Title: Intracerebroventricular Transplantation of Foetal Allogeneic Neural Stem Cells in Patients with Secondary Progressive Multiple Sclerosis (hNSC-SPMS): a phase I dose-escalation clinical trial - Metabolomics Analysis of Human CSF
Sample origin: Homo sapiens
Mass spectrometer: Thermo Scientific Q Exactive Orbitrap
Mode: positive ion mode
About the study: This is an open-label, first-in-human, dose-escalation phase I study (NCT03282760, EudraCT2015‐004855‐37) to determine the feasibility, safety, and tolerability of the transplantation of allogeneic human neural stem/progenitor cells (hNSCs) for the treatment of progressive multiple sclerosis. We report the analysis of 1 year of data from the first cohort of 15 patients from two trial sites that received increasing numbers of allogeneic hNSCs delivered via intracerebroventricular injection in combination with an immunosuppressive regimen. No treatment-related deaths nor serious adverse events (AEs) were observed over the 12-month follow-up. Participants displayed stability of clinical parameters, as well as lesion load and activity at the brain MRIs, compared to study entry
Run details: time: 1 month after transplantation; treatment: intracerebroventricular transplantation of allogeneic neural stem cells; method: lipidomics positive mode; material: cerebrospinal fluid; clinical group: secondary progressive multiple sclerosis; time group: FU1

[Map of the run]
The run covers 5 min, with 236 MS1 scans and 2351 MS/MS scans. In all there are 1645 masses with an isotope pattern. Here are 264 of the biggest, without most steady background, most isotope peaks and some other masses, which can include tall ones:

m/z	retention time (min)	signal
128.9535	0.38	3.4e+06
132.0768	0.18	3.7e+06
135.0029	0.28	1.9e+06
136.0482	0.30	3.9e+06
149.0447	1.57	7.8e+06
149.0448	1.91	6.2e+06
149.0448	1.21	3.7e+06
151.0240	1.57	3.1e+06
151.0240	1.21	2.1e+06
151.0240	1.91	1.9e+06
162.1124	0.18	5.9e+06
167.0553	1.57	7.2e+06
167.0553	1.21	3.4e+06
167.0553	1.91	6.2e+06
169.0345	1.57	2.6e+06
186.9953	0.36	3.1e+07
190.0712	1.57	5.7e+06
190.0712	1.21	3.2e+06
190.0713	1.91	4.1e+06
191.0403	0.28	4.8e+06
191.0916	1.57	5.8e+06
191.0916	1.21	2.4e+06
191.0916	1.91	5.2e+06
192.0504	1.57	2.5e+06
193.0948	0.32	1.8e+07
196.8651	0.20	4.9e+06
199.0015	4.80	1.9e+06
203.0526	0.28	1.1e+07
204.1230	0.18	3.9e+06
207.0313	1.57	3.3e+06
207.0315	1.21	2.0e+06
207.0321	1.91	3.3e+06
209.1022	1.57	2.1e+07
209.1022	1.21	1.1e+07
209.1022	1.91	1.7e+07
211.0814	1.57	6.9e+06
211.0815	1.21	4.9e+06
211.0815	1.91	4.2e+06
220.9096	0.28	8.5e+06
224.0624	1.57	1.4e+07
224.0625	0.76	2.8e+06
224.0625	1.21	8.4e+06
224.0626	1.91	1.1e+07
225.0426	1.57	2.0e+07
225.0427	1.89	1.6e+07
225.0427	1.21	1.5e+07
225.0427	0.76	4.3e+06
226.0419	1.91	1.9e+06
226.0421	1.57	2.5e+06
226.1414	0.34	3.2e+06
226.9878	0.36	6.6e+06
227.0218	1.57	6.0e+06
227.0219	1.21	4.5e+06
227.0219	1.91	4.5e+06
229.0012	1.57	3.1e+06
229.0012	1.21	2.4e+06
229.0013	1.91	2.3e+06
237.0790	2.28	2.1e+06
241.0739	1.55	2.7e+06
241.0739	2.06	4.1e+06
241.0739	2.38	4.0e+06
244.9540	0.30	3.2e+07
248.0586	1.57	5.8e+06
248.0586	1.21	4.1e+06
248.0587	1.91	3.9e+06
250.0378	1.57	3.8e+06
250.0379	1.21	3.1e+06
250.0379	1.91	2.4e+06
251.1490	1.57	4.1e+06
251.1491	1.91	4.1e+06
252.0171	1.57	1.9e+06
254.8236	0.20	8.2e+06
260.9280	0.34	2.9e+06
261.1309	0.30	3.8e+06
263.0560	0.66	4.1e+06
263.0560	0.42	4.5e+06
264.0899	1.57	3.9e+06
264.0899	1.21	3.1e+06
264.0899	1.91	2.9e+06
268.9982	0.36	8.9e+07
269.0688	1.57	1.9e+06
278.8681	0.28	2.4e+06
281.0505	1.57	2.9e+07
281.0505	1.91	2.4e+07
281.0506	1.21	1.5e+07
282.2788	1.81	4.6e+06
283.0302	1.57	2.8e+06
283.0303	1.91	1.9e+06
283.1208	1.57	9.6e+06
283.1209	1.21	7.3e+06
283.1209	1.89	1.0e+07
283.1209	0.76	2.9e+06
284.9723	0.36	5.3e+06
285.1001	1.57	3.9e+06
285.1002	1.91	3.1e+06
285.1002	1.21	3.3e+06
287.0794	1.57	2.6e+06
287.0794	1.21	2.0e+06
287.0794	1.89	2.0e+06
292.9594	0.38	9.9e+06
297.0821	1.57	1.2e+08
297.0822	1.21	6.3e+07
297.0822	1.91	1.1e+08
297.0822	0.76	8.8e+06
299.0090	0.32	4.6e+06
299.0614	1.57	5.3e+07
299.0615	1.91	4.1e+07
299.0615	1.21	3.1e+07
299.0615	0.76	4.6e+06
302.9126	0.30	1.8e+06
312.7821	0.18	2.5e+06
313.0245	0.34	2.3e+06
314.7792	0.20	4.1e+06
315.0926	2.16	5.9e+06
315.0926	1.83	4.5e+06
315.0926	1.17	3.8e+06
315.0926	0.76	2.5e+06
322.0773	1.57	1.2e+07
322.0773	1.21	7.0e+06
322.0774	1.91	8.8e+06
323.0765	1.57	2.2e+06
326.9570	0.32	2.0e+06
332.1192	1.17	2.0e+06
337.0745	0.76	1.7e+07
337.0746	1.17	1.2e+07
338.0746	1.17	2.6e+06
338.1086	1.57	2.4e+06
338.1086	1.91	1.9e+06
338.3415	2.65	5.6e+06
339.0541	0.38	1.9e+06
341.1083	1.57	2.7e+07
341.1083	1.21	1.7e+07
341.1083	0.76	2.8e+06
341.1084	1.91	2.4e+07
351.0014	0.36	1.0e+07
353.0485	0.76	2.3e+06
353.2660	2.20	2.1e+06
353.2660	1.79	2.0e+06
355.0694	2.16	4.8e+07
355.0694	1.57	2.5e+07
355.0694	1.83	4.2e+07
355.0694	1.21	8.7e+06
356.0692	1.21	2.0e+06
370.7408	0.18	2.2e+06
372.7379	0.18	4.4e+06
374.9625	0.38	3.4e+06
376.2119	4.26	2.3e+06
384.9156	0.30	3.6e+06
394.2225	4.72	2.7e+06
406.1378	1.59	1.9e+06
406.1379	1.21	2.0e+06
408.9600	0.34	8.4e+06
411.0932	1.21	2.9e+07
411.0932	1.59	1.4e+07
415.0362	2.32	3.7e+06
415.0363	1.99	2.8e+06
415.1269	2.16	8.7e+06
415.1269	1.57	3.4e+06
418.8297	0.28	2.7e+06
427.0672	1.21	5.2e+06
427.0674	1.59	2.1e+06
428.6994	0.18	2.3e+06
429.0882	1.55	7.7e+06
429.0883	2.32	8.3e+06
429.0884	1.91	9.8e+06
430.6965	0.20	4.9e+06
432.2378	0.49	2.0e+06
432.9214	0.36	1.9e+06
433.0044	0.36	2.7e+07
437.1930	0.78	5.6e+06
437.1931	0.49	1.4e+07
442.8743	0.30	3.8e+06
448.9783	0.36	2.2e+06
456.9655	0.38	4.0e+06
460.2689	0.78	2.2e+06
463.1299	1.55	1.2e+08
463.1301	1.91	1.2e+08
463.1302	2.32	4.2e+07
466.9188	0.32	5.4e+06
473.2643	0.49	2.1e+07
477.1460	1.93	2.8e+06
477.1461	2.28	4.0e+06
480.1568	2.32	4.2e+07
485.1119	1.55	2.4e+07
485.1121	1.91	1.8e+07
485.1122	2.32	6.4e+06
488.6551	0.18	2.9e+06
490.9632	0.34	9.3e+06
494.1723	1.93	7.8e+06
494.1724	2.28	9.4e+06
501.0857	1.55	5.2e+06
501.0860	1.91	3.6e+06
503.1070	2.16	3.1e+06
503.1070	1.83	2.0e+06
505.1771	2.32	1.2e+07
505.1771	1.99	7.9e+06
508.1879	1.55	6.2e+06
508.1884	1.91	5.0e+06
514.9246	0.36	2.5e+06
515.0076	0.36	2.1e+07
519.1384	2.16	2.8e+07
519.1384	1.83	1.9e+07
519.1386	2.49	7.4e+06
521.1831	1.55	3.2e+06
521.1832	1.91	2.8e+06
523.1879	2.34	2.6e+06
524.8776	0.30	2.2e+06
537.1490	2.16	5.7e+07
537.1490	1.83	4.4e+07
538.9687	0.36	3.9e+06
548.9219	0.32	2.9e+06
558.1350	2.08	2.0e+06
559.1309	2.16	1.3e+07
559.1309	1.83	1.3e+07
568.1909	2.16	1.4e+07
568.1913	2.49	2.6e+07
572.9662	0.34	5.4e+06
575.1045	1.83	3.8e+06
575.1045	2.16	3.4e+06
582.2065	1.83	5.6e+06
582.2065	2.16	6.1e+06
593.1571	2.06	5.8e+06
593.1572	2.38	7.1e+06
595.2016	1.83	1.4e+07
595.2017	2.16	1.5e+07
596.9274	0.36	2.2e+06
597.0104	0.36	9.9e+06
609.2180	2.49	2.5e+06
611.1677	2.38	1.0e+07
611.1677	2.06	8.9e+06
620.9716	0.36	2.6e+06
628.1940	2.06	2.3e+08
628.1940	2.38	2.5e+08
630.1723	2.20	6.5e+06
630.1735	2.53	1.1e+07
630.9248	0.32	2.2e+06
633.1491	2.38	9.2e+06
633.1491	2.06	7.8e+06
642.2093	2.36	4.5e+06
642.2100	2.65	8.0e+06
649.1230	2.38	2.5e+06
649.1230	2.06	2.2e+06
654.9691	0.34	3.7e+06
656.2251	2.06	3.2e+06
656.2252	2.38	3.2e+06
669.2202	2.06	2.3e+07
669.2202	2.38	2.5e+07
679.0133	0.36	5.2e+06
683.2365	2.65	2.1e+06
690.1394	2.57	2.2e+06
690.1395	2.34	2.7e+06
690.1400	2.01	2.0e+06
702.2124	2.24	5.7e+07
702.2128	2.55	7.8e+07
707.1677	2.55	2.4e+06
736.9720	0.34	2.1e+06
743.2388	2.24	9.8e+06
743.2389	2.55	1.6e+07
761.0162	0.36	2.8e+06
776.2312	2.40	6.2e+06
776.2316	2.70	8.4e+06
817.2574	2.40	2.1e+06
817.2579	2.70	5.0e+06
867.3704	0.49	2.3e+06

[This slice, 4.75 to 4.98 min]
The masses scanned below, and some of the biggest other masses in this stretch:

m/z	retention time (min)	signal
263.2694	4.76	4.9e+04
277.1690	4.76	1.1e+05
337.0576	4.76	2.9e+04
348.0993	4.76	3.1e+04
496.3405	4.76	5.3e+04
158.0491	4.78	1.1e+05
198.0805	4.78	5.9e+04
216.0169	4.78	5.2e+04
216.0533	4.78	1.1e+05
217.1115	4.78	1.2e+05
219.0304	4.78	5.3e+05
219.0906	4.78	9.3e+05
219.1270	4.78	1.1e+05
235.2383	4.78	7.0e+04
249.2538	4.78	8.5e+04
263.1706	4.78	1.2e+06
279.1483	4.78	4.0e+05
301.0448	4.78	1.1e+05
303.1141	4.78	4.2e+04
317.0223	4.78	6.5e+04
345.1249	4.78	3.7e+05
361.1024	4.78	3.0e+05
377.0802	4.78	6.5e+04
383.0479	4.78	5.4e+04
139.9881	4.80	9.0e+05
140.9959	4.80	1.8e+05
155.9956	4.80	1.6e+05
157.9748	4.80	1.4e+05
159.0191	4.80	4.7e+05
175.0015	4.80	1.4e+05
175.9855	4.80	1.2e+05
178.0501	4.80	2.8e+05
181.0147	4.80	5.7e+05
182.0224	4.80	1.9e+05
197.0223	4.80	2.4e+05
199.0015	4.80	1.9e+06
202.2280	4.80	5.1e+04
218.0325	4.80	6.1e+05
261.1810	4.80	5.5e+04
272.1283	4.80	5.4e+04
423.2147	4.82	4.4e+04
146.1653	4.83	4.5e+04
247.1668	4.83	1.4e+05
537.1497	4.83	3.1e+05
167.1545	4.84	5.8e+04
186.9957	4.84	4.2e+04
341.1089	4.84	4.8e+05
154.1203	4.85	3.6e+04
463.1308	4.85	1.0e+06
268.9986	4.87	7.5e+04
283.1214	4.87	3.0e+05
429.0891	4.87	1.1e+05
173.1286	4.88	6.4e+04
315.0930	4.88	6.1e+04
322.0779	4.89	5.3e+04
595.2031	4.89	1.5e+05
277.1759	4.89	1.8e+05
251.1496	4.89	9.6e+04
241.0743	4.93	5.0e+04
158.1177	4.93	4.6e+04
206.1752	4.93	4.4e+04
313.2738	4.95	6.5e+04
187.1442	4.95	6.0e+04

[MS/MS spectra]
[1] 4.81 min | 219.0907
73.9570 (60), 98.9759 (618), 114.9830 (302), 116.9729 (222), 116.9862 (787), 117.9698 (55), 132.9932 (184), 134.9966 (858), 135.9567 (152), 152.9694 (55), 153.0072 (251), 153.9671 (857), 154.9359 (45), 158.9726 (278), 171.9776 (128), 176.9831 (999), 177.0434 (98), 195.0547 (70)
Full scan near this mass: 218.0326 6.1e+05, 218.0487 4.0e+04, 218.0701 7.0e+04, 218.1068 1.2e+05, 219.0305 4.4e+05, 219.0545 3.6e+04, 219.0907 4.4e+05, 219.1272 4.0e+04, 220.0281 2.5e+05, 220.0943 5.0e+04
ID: Probably not a sample metabolite as such: calcium adduct ion, CaC8H19O4+. (p = 0.91) The spectrum may be mixed.

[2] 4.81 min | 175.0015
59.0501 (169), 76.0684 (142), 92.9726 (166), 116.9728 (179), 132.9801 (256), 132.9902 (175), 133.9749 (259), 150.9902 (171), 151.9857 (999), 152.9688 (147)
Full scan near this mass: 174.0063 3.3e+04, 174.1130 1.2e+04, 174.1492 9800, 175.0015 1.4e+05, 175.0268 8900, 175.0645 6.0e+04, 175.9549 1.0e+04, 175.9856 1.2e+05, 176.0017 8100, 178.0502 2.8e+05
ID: Reads as inorganic or metal-containing ion. (p = 0.80)

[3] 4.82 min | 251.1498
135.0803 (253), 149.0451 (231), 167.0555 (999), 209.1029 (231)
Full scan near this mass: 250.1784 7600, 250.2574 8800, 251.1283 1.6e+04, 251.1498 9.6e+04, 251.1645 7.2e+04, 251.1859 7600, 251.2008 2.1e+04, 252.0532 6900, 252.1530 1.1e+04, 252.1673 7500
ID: Reads as siloxane background ion. A better scan would help confirm this. (p = 0.93) The spectrum may be mixed.

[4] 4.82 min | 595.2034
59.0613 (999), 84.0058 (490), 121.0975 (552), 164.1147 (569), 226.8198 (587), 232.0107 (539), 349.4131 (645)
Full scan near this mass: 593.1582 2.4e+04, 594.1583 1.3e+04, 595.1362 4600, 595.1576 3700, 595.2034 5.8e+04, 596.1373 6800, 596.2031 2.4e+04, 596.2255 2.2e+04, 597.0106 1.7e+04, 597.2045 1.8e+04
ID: Tentative composition C28H28N8NaO6+. (p = 0.66).
Peak formulas, by exact mass:
121.0975 C4H13N2O2+
84.0058 CH3NNaO2+
59.0613 C2H7N2+

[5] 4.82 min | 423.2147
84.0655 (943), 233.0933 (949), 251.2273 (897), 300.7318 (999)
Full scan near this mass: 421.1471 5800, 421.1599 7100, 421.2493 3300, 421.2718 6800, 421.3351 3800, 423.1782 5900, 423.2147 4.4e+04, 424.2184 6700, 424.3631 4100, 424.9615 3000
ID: Composition C24H32NaO5+; not identified further. Another ion of the same compound would help confirm this. Some main peaks are unassigned, so the spectrum may be mixed.

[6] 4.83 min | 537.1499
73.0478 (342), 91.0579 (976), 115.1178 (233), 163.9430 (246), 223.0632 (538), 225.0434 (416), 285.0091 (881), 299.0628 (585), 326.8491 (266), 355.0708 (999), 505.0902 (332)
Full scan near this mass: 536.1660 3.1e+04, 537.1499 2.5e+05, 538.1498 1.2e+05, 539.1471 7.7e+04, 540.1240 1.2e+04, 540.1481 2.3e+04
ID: Reads as siloxane background ion. (p = 0.95)

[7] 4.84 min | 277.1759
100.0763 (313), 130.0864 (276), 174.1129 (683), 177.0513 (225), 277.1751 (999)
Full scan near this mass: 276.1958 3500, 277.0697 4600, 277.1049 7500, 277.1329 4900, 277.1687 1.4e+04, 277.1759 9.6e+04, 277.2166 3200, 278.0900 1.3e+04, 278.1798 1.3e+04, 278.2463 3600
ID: Tentative composition C12H25N2O5+. (p = 0.89). Likely class: Carboxylic acids and derivatives.
Structure candidates for C12H24N2O5 [M+H]+, most likely first:
COC(=O)CCNCCN(CCO)CCC(=O)OC (14%)
none of these (86%)
Peak formulas, by exact mass:
277.1751 C12H25N2O5+ (precursor)
177.0513 C5H9N2O5+
174.1129 C8H16NO3+
130.0864 C6H12NO2+
100.0763 C5H10NO+

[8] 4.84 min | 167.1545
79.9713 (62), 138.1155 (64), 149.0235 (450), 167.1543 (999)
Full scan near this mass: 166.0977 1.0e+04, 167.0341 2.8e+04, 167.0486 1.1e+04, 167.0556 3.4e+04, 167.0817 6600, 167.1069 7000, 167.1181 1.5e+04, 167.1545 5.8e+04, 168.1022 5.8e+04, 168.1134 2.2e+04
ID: Tentative composition C10H19N2+. The spectrum may be mixed.

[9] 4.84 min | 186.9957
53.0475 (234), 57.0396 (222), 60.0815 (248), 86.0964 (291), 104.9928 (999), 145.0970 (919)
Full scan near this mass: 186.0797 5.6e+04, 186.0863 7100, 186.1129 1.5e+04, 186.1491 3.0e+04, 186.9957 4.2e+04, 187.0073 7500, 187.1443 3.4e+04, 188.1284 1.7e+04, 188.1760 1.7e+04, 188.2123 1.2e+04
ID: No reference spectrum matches. No formula scored well. The spectrum may be mixed.

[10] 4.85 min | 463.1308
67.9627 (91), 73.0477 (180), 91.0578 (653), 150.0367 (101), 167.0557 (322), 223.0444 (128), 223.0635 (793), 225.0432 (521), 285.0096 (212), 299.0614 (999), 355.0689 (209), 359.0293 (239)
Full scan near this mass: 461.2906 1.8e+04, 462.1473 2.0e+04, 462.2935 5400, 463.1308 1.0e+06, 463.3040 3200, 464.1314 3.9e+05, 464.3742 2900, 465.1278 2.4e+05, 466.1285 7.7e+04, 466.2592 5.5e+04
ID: Reads as siloxane background ion. (p = 0.90)

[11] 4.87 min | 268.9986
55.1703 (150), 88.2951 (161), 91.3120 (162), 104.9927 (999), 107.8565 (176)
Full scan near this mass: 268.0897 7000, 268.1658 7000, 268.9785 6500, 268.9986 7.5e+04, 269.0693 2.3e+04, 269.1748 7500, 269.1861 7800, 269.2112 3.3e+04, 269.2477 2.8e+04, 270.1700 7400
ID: Probably not a sample metabolite as such: salt cluster ion, C6H9O6Na4+. A better scan would help confirm this. (p = 0.95) The spectrum may be mixed.

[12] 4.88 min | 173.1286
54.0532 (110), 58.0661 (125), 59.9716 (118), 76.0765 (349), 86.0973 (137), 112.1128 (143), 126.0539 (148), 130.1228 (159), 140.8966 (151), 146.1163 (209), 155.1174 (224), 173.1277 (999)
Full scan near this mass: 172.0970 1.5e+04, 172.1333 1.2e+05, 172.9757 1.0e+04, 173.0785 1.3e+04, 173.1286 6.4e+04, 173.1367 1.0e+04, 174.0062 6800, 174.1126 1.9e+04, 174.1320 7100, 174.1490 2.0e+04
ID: Tentative composition C8H17N2O2+. (p = 0.68).
Peak formulas, by exact mass:
173.1277 C8H17N2O2+ (precursor)
155.1174 C8H15N2O+ (loss of H2O)
130.1228 C7H16NO+ (loss of HNCO)
112.1128 C7H14N+ (loss of CH3NO2)
86.0973 C5H12N+ (loss of C3H5NO2)
76.0765 C3H10NO+ (loss of C5H7NO)
58.0661 C3H8N+

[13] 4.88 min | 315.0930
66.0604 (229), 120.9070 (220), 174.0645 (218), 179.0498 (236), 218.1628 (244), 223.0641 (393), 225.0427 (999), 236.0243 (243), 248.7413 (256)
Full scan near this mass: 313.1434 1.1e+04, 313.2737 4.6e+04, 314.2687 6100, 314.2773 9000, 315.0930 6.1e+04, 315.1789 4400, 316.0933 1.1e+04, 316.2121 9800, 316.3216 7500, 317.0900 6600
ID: Reads as siloxane background ion. A better scan would help confirm this. (p = 0.93)

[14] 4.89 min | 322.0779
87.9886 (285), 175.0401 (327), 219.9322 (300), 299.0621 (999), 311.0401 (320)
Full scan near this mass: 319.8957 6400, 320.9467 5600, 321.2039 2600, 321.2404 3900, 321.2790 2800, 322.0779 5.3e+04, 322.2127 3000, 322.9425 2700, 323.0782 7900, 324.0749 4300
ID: Reads as siloxane background ion. A better scan would help confirm this. (p = 0.93)

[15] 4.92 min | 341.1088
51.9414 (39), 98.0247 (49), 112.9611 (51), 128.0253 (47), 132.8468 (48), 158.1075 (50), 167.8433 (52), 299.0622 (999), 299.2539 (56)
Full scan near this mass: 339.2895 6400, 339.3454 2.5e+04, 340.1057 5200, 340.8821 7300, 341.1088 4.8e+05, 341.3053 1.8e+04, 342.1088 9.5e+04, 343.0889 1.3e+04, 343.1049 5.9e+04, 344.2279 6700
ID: Reads as siloxane background ion. A better scan would help confirm this. (p = 0.93)

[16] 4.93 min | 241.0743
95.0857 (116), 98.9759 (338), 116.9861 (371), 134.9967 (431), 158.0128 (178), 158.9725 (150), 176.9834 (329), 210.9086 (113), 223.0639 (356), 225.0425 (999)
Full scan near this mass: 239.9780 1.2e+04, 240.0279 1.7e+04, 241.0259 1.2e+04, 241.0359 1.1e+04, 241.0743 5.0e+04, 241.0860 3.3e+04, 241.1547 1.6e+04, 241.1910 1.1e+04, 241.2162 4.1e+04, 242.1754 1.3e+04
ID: Reads as siloxane background ion. (p = 0.95) The spectrum may be mixed.

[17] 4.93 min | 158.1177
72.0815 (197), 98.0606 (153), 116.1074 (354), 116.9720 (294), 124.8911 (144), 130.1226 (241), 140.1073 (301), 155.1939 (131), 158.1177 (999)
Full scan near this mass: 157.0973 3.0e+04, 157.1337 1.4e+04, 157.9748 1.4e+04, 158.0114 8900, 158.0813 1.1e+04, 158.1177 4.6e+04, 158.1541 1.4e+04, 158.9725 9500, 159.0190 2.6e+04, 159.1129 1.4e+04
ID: Likely formula C8H15NO2 ([M+H]+, ion C8H16NO2+). (p = 0.76) The spectrum may be mixed.
Peak formulas, by exact mass:
158.1177 C8H16NO2+ (precursor)
140.1073 C8H14NO+ (loss of H2O)
130.1226 C7H16NO+ (loss of CO)
116.1074 C6H14NO+ (loss of C2H2O)
98.0606 C5H8NO+ (loss of C3H8O)
72.0815 C4H10N+ (loss of C4H6O2)

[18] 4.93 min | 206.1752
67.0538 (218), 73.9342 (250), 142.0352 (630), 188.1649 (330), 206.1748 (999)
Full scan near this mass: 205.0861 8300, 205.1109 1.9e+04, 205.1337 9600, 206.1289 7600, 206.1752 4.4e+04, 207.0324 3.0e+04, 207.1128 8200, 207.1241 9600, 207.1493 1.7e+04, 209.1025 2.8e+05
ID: Tentative composition C10H24NO3+.

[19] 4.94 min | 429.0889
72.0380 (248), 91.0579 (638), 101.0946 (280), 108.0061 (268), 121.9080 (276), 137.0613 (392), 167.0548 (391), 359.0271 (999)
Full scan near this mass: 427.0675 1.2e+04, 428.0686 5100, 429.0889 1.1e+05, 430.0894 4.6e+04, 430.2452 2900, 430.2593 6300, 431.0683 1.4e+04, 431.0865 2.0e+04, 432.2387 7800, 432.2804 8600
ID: Reads as siloxane background ion. A better scan would help confirm this. (p = 0.93)

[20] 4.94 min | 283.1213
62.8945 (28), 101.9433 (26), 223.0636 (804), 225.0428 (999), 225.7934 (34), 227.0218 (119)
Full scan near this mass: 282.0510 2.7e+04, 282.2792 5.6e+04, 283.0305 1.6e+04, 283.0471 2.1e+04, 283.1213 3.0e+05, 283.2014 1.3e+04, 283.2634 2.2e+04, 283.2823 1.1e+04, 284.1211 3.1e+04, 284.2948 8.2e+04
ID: Reads as siloxane background ion. (p = 0.95)

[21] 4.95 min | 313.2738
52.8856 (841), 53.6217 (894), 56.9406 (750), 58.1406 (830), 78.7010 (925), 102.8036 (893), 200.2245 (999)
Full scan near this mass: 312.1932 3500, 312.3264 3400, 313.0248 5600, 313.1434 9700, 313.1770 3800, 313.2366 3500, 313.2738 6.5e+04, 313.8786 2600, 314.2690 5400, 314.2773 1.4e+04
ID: Tentative composition C19H37O3+. Another ion of the same compound would help confirm this. Some main peaks are unassigned, so the spectrum may be mixed.

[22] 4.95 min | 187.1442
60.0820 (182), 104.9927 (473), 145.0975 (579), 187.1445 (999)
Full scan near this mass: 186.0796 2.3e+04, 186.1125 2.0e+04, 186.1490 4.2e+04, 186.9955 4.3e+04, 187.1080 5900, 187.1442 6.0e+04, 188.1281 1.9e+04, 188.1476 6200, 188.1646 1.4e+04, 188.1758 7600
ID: Composition C9H19N2O2+; not identified further. A better scan would help confirm this. (p = 0.91) The spectrum may be mixed.
Peak formulas, by exact mass:
187.1445 C9H19N2O2+ (precursor)
145.0975 C6H13N2O2+ (loss of C3H6)
60.0820 C3H10N+

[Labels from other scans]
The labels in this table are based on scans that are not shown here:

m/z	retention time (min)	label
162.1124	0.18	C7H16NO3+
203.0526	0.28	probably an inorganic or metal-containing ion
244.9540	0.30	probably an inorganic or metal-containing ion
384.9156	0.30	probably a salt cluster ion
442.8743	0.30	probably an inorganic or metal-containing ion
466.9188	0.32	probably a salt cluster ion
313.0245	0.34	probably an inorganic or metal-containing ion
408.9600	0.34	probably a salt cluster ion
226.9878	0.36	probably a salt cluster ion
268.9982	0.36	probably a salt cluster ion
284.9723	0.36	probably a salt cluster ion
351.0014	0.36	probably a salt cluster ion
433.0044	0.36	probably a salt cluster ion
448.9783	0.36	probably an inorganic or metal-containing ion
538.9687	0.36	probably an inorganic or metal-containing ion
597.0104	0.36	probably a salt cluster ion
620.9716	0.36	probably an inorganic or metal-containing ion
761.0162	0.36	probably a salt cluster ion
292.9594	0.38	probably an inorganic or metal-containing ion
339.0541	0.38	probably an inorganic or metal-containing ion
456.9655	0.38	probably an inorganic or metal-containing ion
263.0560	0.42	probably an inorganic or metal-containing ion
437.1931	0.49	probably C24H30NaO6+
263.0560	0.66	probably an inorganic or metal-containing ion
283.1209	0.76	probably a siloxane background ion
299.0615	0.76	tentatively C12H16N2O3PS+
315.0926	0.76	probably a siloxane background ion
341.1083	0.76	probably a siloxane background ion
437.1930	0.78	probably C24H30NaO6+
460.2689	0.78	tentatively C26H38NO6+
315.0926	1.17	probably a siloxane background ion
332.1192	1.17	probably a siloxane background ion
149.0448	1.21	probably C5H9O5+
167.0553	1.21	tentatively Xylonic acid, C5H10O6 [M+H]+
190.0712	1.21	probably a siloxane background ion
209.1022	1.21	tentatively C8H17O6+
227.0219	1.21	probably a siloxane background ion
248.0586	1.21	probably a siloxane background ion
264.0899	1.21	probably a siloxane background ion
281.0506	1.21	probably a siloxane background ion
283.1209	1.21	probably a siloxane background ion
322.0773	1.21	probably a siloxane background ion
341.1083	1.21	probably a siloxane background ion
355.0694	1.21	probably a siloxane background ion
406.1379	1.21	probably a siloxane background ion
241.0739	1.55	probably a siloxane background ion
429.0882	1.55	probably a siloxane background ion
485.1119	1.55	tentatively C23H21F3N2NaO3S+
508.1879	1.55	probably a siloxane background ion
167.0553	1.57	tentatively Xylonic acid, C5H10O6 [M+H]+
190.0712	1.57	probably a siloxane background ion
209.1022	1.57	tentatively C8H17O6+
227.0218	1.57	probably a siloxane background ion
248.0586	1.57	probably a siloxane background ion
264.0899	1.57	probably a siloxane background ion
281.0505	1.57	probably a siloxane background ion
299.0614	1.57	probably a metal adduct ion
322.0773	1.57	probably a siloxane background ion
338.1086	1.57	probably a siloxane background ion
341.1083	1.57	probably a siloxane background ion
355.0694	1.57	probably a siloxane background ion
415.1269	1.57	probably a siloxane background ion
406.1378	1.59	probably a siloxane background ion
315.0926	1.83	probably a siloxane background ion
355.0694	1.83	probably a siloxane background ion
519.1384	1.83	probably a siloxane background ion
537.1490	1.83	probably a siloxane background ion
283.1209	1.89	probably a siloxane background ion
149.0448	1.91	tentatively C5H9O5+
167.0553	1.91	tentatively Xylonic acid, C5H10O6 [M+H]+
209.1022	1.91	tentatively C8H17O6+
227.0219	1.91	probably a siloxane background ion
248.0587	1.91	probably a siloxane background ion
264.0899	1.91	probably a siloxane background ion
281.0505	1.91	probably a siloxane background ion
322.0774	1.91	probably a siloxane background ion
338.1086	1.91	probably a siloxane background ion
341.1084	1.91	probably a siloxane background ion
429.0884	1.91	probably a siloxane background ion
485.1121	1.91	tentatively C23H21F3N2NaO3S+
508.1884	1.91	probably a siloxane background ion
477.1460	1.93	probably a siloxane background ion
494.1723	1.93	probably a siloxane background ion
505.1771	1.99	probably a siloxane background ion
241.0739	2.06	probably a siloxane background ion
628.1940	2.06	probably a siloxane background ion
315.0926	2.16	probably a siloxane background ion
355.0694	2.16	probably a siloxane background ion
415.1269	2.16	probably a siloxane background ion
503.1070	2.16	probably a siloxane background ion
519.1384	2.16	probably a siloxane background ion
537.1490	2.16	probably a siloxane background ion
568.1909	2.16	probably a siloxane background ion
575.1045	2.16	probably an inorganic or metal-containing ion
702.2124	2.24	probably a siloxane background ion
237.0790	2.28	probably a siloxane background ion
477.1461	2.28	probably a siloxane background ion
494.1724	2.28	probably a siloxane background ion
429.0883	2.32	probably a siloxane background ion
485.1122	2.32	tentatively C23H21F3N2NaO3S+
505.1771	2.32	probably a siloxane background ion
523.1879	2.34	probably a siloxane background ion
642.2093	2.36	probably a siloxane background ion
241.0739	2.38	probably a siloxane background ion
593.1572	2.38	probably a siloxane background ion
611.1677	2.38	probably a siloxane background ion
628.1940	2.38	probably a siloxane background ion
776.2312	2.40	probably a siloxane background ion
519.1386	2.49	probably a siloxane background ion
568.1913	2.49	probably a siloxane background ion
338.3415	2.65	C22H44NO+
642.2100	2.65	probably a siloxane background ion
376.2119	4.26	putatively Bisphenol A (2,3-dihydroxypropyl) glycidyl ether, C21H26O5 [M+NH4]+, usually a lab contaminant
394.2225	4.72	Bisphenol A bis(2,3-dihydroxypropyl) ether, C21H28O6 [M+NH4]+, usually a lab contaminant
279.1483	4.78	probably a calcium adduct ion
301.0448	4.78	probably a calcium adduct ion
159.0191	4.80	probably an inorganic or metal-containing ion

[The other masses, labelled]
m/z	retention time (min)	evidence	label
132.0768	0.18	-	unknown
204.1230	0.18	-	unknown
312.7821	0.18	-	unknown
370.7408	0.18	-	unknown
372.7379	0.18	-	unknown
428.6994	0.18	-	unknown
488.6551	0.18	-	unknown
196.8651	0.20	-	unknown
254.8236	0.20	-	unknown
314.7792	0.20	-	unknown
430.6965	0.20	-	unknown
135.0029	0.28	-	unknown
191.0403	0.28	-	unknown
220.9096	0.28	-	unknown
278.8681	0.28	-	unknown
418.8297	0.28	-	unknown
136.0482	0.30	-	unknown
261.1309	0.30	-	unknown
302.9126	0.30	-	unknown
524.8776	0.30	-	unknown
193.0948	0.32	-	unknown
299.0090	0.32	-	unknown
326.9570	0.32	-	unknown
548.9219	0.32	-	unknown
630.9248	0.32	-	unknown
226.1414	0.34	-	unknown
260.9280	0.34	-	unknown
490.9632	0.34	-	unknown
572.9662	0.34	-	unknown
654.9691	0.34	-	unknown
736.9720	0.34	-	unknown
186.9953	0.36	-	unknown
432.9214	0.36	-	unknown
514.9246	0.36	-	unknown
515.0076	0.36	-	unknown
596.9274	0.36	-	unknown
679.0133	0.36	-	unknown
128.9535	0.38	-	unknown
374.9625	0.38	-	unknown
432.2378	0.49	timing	probably [M+NH4]+ of the molecule that gives 437.1931 (C24H30O6)
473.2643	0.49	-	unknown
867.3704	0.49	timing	probably [2M+K]+ of the molecule that gives 437.1931 (C24H30O6)
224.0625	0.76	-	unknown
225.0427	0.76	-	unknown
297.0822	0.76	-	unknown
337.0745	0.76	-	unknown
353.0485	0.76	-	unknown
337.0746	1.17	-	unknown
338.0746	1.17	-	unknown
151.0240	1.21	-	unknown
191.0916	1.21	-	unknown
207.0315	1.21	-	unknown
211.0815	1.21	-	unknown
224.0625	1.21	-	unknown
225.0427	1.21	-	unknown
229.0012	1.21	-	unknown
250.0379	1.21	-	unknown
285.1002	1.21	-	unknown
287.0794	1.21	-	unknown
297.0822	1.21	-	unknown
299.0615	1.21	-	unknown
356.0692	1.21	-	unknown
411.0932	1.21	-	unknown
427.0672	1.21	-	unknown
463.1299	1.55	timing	probably [M+H]+ of the molecule that gives 485.1119 (tentatively C23H21F3N2O3S)
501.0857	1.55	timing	probably [M+K]+ of the molecule that gives 485.1119 (tentatively C23H21F3N2O3S)
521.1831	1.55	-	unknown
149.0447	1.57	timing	probably [M+H-H2O]+ of the molecule that gives 167.0553 (tentatively Xylonic acid)
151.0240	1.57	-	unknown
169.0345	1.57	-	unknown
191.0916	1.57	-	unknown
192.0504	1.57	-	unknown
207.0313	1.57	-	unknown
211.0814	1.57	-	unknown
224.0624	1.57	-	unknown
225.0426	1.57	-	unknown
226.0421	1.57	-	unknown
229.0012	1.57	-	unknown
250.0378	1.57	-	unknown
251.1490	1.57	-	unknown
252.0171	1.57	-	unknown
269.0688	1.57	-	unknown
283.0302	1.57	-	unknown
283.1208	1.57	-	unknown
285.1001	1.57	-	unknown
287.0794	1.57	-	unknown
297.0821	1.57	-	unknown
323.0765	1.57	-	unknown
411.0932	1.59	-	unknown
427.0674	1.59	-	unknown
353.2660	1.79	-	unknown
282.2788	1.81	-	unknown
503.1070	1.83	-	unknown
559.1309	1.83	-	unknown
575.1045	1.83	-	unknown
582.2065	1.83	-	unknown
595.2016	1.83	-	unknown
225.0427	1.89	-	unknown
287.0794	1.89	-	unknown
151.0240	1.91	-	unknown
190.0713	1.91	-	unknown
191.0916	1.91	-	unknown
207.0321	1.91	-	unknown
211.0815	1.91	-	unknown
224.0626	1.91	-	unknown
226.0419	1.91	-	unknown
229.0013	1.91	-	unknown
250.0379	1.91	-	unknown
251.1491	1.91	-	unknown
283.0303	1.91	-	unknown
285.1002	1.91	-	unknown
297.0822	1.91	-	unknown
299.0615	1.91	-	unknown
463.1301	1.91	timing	probably [M+H]+ of the molecule that gives 485.1121 (tentatively C23H21F3N2O3S)
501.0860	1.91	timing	probably [M+K]+ of the molecule that gives 485.1121 (tentatively C23H21F3N2O3S)
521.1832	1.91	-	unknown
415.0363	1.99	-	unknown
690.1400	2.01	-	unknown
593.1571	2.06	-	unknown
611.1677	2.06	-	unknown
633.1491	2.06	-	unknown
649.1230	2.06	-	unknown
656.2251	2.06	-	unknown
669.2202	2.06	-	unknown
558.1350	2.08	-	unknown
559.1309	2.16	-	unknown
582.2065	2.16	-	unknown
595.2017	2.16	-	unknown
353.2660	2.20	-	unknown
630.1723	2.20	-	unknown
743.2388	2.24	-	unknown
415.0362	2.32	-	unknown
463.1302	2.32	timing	probably [M+H]+ of the molecule that gives 485.1122 (tentatively C23H21F3N2O3S)
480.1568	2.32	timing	probably [M+NH4]+ of the molecule that gives 485.1122 (tentatively C23H21F3N2O3S)
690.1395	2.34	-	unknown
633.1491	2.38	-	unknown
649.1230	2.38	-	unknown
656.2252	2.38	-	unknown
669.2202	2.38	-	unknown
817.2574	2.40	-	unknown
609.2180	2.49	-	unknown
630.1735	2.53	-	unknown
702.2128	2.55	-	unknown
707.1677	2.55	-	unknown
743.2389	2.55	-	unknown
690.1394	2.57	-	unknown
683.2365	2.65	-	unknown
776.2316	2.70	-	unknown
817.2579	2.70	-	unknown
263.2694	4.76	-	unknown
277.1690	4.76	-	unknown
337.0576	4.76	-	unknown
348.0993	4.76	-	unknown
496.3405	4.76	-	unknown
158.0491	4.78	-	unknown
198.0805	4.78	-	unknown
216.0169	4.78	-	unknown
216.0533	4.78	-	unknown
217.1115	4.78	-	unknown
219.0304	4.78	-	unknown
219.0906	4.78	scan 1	probably a calcium adduct ion
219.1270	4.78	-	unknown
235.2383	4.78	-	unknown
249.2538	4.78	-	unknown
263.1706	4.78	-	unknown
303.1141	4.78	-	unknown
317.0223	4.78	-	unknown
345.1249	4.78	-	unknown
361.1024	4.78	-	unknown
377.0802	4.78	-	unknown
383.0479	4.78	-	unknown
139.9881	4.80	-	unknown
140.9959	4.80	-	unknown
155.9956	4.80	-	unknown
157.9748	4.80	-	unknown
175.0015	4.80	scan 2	probably an inorganic or metal-containing ion
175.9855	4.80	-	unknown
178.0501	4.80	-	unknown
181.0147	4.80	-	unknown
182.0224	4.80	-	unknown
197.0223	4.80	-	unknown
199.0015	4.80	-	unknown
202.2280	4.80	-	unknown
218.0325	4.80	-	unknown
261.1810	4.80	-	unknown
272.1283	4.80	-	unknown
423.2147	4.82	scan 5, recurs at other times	probably C24H32NaO5+ (the spectrum may be mixed) (perhaps background, or a peak's tail)
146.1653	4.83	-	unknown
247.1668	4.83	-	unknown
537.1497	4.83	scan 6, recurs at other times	probably a siloxane background ion (perhaps background, or a peak's tail)
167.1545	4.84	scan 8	tentatively C10H19N2+ (the spectrum may be mixed)
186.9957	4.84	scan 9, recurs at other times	unknown (perhaps background, or a peak's tail)
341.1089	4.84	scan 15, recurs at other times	probably a siloxane background ion (perhaps background, or a peak's tail)
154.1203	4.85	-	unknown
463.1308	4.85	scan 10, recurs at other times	probably a siloxane background ion (perhaps background, or a peak's tail)
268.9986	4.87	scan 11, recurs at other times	probably a salt cluster ion (perhaps background, or a peak's tail)
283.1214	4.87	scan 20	probably a siloxane background ion
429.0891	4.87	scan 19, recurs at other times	probably a siloxane background ion (perhaps background, or a peak's tail)
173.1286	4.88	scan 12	tentatively C8H17N2O2+
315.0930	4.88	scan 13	probably a siloxane background ion
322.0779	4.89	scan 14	probably a siloxane background ion
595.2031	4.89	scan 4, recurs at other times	tentatively C28H28N8NaO6+ (perhaps background, or a peak's tail)
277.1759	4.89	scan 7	tentatively C12H25N2O5+
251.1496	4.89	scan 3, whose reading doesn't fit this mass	unknown
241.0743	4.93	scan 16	probably a siloxane background ion
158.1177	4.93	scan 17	probably C8H15NO2 [M+H]+ (the spectrum may be mixed)
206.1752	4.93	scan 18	tentatively C10H24NO3+
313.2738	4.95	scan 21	tentatively C19H37O3+ (the spectrum may be mixed)
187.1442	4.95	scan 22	probably C9H19N2O2+ (the spectrum may be mixed)

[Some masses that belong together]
- At 0.49 min, 3 masses probably come from one molecule, C24H30O6: 437.1931 [M+Na]+, 432.2378 [M+NH4]+ and 867.3704 [2M+K]+.
- At 1.55 min, 3 masses probably come from one molecule, C23H21F3N2O3S: 485.1119 [M+Na]+, 463.1299 [M+H]+ and 501.0857 [M+K]+.
- At 1.57 min, 2 masses probably come from one molecule, tentatively Xylonic acid (C5H10O6): 167.0553 [M+H]+ and 149.0447 [M+H-H2O]+.
- At 1.91 min, 3 masses probably come from one molecule, C23H21F3N2O3S: 485.1121 [M+Na]+, 463.1301 [M+H]+ and 501.0860 [M+K]+.
- At 2.32 min, 3 masses probably come from one molecule, C23H21F3N2O3S: 485.1122 [M+Na]+, 463.1302 [M+H]+ and 480.1568 [M+NH4]+.